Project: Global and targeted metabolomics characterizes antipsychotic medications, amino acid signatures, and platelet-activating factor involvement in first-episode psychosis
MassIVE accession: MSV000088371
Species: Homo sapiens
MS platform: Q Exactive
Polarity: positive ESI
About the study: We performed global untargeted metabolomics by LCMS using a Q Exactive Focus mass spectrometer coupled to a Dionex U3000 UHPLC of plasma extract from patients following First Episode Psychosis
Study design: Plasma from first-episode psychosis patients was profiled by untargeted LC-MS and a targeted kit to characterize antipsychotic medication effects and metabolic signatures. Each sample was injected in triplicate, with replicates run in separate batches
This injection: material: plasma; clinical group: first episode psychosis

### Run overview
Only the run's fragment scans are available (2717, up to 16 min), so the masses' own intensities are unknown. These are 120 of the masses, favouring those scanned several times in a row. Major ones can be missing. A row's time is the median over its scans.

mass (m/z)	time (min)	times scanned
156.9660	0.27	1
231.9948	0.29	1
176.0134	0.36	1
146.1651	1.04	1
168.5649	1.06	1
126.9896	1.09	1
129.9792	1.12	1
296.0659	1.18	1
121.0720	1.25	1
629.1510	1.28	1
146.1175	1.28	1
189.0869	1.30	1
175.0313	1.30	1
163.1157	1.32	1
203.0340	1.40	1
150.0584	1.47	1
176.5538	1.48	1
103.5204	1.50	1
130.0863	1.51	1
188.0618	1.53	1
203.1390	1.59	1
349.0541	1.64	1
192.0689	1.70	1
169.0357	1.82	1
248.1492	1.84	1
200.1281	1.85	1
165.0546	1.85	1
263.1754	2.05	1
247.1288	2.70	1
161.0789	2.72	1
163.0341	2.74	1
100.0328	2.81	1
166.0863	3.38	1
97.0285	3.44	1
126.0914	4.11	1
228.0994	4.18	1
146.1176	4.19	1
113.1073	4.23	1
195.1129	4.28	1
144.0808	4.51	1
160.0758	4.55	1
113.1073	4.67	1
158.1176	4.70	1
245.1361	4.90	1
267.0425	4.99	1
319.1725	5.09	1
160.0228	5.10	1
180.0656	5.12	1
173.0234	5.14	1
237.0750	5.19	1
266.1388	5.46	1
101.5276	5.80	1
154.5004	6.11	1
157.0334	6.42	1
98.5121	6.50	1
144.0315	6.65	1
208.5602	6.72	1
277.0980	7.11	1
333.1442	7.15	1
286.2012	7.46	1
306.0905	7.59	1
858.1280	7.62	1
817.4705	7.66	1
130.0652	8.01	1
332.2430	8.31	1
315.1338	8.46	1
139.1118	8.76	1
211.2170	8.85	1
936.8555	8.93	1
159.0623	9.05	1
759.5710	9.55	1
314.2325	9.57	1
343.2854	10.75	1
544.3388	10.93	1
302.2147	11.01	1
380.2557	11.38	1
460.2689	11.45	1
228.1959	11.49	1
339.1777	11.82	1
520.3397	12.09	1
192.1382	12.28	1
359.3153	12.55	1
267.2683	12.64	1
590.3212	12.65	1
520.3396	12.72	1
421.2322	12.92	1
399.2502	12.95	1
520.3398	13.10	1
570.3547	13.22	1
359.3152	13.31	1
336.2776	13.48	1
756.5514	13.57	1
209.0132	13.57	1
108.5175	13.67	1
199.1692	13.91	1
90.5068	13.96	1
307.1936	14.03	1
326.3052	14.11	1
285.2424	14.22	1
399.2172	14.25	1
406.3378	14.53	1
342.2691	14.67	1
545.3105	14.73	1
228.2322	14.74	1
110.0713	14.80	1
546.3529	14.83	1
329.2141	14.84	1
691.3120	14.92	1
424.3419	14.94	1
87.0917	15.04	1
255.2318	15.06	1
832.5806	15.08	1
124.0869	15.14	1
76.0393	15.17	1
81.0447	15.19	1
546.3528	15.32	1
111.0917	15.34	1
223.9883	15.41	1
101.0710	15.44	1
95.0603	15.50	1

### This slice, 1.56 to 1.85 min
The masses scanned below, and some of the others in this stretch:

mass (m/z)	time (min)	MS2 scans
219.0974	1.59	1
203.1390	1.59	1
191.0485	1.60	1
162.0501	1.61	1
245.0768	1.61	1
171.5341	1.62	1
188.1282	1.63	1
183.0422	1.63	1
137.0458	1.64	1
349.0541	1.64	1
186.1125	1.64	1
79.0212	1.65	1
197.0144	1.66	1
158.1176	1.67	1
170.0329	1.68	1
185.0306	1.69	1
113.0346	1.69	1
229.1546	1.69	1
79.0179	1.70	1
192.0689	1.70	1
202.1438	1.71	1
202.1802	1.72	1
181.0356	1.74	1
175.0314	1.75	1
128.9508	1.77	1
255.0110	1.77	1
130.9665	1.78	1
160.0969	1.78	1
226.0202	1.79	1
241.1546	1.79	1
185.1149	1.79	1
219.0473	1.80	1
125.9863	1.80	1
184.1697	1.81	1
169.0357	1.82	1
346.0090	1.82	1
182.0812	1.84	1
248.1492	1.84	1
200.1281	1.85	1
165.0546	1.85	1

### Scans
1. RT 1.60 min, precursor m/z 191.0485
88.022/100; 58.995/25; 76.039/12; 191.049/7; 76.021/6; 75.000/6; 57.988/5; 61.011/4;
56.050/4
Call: Composition C6H11N2O3S+; not identified further. Estimated probability 1.00.
Fragment ions: 56.050 = C3H6N+; 58.995 = C2H3S+; 61.011 = C2H5S+; 76.021 = C2H6NS+; 76.039 = C2H6NO2+; 88.022 = C3H6NS+; 191.049 = C6H11N2O3S+ (precursor)

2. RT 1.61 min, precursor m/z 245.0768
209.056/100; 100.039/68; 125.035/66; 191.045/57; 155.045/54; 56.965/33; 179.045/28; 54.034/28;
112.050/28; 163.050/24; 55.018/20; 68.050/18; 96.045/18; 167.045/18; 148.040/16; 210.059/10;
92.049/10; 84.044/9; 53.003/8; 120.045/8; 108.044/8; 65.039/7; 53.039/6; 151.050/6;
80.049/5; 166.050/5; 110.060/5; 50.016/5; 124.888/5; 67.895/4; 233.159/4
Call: [M+H]+ of C9H12N2O6. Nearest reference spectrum Pseudouridine, OCC1OC(c2cnc(O)nc2O)C(O)C1O; the fit is partial, so an isomer is as likely.
Fragment ions: 55.018 = C3H3O+; 80.049 = C5H6N+; 84.044 = C4H6NO+; 92.049 = C6H6N+; 96.045 = C5H6NO+; 100.039 = C4H6NO2+; 108.044 = C6H6NO+; 110.060 = C6H8NO+; 120.045 = C7H6NO+; 125.035 = C5H5N2O2+; 148.040 = C8H6NO2+; 151.050 = C7H7N2O2+ (loss of C2H6O4); 155.045 = C6H7N2O3+ (loss of C3H6O3); 163.050 = C8H7N2O2+; 166.050 = C8H8NO3+ (loss of CH5NO3); 167.045 = C7H7N2O3+ (loss of C2H6O3); 179.045 = C8H7N2O3+; 191.045 = C9H7N2O3+ (loss of 3 H2O); 209.056 = C9H9N2O4+ (loss of 2 H2O)

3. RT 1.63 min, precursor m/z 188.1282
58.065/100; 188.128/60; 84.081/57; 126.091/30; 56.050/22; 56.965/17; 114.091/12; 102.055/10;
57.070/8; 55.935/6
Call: Tentative composition C9H18NO3+. Estimated probability 0.87.
Fragment ions: 56.050 = C3H6N+; 57.070 = C4H9+; 58.065 = C3H8N+; 84.081 = C5H10N+; 102.055 = C4H8NO2+ (loss of C5H10O); 114.091 = C6H12NO+ (loss of C3H6O2); 126.091 = C7H12NO+ (loss of C2H6O2); 188.128 = C9H18NO3+ (precursor)

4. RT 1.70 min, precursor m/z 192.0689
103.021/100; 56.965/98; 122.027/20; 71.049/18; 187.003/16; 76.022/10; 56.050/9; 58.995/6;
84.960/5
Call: Ion C7H14NO3S+, likely [M+H]+ of C7H13NO3S; structure open. Estimated probability 0.95. Class: Carboxylic acids and derivatives.
Chance of each structure for C7H13NO3S [M+H]+: CC(=O)CCSCC(N)C(=O)O (in silico) (0.20); NC(CSCC=CCO)C(=O)O (in silico) (0.03); not listed (0.77)
Fragment ions: 56.050 = C3H6N+; 58.995 = C2H3S+; 71.049 = C4H7O+; 76.022 = C2H6NS+; 103.021 = C4H7OS+ (loss of C3H7NO2); 122.027 = C3H8NO2S+ (loss of C4H6O)

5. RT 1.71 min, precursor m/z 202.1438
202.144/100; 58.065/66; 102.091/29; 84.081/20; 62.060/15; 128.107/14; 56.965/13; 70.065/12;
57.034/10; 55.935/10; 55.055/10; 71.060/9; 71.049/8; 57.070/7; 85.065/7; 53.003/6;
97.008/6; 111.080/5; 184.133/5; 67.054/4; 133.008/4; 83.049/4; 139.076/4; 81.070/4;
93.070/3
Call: Composition C10H20NO3+; not identified further. Estimated probability 0.99.
Fragment ions: 53.003 = C3HO+; 55.055 = C4H7+; 57.034 = C3H5O+; 57.070 = C4H9+; 58.065 = C3H8N+; 62.060 = C2H8NO+; 67.054 = C5H7+; 70.065 = C4H8N+; 71.049 = C4H7O+; 81.070 = C6H9+; 83.049 = C5H7O+; 84.081 = C5H10N+; 85.065 = C5H9O+; 93.070 = C7H9+; 102.091 = C5H12NO+; 111.080 = C7H11O+ (loss of C3H9NO2); 128.107 = C7H14NO+ (loss of C3H6O2); 139.076 = C8H11O2+; 184.133 = C10H18NO2+ (loss of H2O); 202.144 = C10H20NO3+ (precursor)

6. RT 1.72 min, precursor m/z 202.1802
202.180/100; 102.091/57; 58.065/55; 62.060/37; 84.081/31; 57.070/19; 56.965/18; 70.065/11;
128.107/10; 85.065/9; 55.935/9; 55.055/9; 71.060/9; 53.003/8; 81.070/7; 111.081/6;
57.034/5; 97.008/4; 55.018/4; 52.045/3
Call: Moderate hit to 4-Hydroxy-1-(2-hydroxyethyl)-2,2,6,6-tetramethylpiperidine, CC1(C)CC(O)CC(C)(C)N1CCO; C11H23NO2 as [M+H]+. The formula is firmer than the structure.
Fragment ions: 55.055 = C4H7+; 57.070 = C4H9+; 58.065 = C3H8N+; 62.060 = C2H8NO+; 81.070 = C6H9+; 84.081 = C5H10N+; 85.065 = C5H9O+; 102.091 = C5H12NO+; 128.107 = C7H14NO+ (loss of C4H10O); 202.180 = C11H24NO2+ (precursor)

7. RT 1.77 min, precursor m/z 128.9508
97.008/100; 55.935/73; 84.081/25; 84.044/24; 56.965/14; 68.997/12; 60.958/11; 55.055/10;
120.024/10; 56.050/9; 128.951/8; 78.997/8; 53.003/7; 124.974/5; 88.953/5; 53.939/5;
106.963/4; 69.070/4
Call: Reads as iron adduct ion (FeC2H3NO2+). Estimated probability 0.97.

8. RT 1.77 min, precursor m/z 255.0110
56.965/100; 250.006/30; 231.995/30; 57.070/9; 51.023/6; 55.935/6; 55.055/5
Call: Small ions: 51.023 C4H3+.

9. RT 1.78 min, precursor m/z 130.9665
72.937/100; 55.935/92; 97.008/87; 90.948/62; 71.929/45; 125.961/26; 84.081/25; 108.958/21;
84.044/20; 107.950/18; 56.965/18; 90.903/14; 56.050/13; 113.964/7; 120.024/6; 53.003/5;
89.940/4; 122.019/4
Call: Likely inorganic or metal-containing ion. Estimated probability 0.80.

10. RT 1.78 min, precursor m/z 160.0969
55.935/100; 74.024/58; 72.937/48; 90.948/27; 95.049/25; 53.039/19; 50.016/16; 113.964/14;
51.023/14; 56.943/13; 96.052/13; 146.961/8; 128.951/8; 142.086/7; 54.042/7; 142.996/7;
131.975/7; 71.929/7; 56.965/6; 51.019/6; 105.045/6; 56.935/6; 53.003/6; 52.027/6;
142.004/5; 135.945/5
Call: Ion C7H14NO3+, likely [M+H]+ of C7H13NO3; structure open. Some main peaks are unassigned, so the spectrum may be mixed.

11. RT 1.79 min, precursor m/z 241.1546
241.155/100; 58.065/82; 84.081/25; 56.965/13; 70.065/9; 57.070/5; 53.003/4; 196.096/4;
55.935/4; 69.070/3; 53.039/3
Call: Composition C12H21N2O3+; not identified further. Estimated probability 1.00. Class: Carboxylic acids and derivatives.
Fragment ions: 53.003 = C3HO+; 53.039 = C4H5+; 57.070 = C4H9+; 58.065 = C3H8N+; 69.070 = C5H9+; 70.065 = C4H8N+; 84.081 = C5H10N+; 196.096 = C10H14NO3+ (loss of C2H7N); 241.155 = C12H21N2O3+ (precursor)

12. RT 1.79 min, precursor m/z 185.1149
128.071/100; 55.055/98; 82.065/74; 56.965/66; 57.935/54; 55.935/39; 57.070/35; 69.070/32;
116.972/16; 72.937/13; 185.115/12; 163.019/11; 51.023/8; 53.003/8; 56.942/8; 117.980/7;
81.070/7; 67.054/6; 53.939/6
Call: Tentative composition C8H18NaO3+. A better scan would help confirm this. Some main peaks are unassigned, so the spectrum may be mixed.

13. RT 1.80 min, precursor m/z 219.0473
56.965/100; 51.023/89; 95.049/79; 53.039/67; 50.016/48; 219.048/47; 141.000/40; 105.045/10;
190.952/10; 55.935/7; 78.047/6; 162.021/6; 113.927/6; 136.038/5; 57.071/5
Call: Diphenylsulfone, O=S(=O)(c1ccccc1)c1ccccc1; C12H10O2S, [M+H]+. No standard was run. Estimated probability 0.92. Class: Benzene and substituted derivatives.
Chance of each structure for C12H10O2S [M+H]+: Diphenylsulfone, O=S(=O)(c1ccccc1)c1ccccc1 (0.92); not listed (0.08)
Fragment ions: 50.016 = C4H2+•; 51.023 = C4H3+; 53.039 = C4H5+; 95.049 = C6H7O+; 141.000 = C6H5O2S+ (*S(=O)(=O)c1ccccc1); 219.048 = C12H11O2S+ (precursor)

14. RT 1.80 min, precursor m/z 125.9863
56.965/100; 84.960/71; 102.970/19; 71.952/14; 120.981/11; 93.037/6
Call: Likely inorganic or metal-containing ion. Estimated probability 0.80.

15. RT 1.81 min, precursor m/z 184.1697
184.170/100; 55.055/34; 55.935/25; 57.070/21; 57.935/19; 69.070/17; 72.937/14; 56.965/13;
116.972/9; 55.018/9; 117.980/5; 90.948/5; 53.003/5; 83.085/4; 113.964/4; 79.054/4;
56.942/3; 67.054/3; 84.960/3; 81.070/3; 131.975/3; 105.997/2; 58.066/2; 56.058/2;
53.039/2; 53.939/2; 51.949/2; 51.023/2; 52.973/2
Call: Composition C11H22NO+; not identified further.

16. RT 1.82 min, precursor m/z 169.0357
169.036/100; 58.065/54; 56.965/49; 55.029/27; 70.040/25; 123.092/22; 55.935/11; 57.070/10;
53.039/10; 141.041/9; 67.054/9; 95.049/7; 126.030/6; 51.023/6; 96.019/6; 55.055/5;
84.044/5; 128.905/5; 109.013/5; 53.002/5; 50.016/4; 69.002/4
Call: Composition C5H5N4O3+; not identified further. A better scan would help confirm this.

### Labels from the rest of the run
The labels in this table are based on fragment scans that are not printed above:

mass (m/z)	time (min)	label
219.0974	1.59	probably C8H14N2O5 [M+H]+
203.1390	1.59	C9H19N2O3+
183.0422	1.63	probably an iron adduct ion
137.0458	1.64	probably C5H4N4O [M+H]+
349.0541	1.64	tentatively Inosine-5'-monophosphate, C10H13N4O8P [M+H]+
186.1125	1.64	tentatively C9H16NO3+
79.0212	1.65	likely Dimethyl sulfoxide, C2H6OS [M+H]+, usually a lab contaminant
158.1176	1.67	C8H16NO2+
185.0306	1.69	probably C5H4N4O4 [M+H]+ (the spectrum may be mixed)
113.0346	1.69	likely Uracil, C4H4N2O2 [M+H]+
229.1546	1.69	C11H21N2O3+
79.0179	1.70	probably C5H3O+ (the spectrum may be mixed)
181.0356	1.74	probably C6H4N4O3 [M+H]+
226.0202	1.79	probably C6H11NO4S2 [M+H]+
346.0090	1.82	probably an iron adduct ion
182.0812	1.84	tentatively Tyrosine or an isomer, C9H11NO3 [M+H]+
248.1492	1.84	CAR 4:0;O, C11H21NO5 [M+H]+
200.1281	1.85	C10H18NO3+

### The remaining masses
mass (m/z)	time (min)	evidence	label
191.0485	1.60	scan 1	C6H11N2O3S+
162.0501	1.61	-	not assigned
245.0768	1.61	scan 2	tentatively Pseudouridine or an isomer, C9H12N2O6 [M+H]+
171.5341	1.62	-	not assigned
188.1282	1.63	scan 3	tentatively C9H18NO3+
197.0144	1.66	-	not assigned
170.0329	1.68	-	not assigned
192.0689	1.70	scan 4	probably C7H13NO3S [M+H]+
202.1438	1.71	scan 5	C10H20NO3+
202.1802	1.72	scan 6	tentatively 4-Hydroxy-1-(2-hydroxyethyl)-2,2,6,6-tetramethylpiperidine or an isomer, C11H23NO2 [M+H]+, usually a lab contaminant
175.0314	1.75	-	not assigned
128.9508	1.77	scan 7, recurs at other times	probably an iron adduct ion (perhaps background, or a peak's tail)
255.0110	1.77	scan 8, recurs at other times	not assigned (perhaps background, or a peak's tail)
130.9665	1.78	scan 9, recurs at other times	probably an inorganic or metal-containing ion (perhaps background, or a peak's tail)
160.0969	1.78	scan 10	probably C7H13NO3 [M+H]+ (the spectrum may be mixed)
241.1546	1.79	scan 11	C12H21N2O3+
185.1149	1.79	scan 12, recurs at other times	tentatively C8H18NaO3+ (the spectrum may be mixed) (perhaps background, or a peak's tail)
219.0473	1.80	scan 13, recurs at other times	Diphenylsulfone, C12H10O2S [M+H]+, usually a lab contaminant (perhaps background, or a peak's tail)
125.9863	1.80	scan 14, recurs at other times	probably an inorganic or metal-containing ion (perhaps background, or a peak's tail)
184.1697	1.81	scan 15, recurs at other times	probably C11H22NO+ (perhaps background, or a peak's tail)
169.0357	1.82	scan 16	probably C5H5N4O3+
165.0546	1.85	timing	probably [M+H-NH3]+ of the molecule that gives 182.0812 (tentatively Tyrosine or an isomer)

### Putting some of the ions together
- At 1.84 min, 2 masses probably come from one molecule, tentatively Tyrosine or an isomer (C9H11NO3): 182.0812 [M+H]+ and 165.0546 [M+H-NH3]+.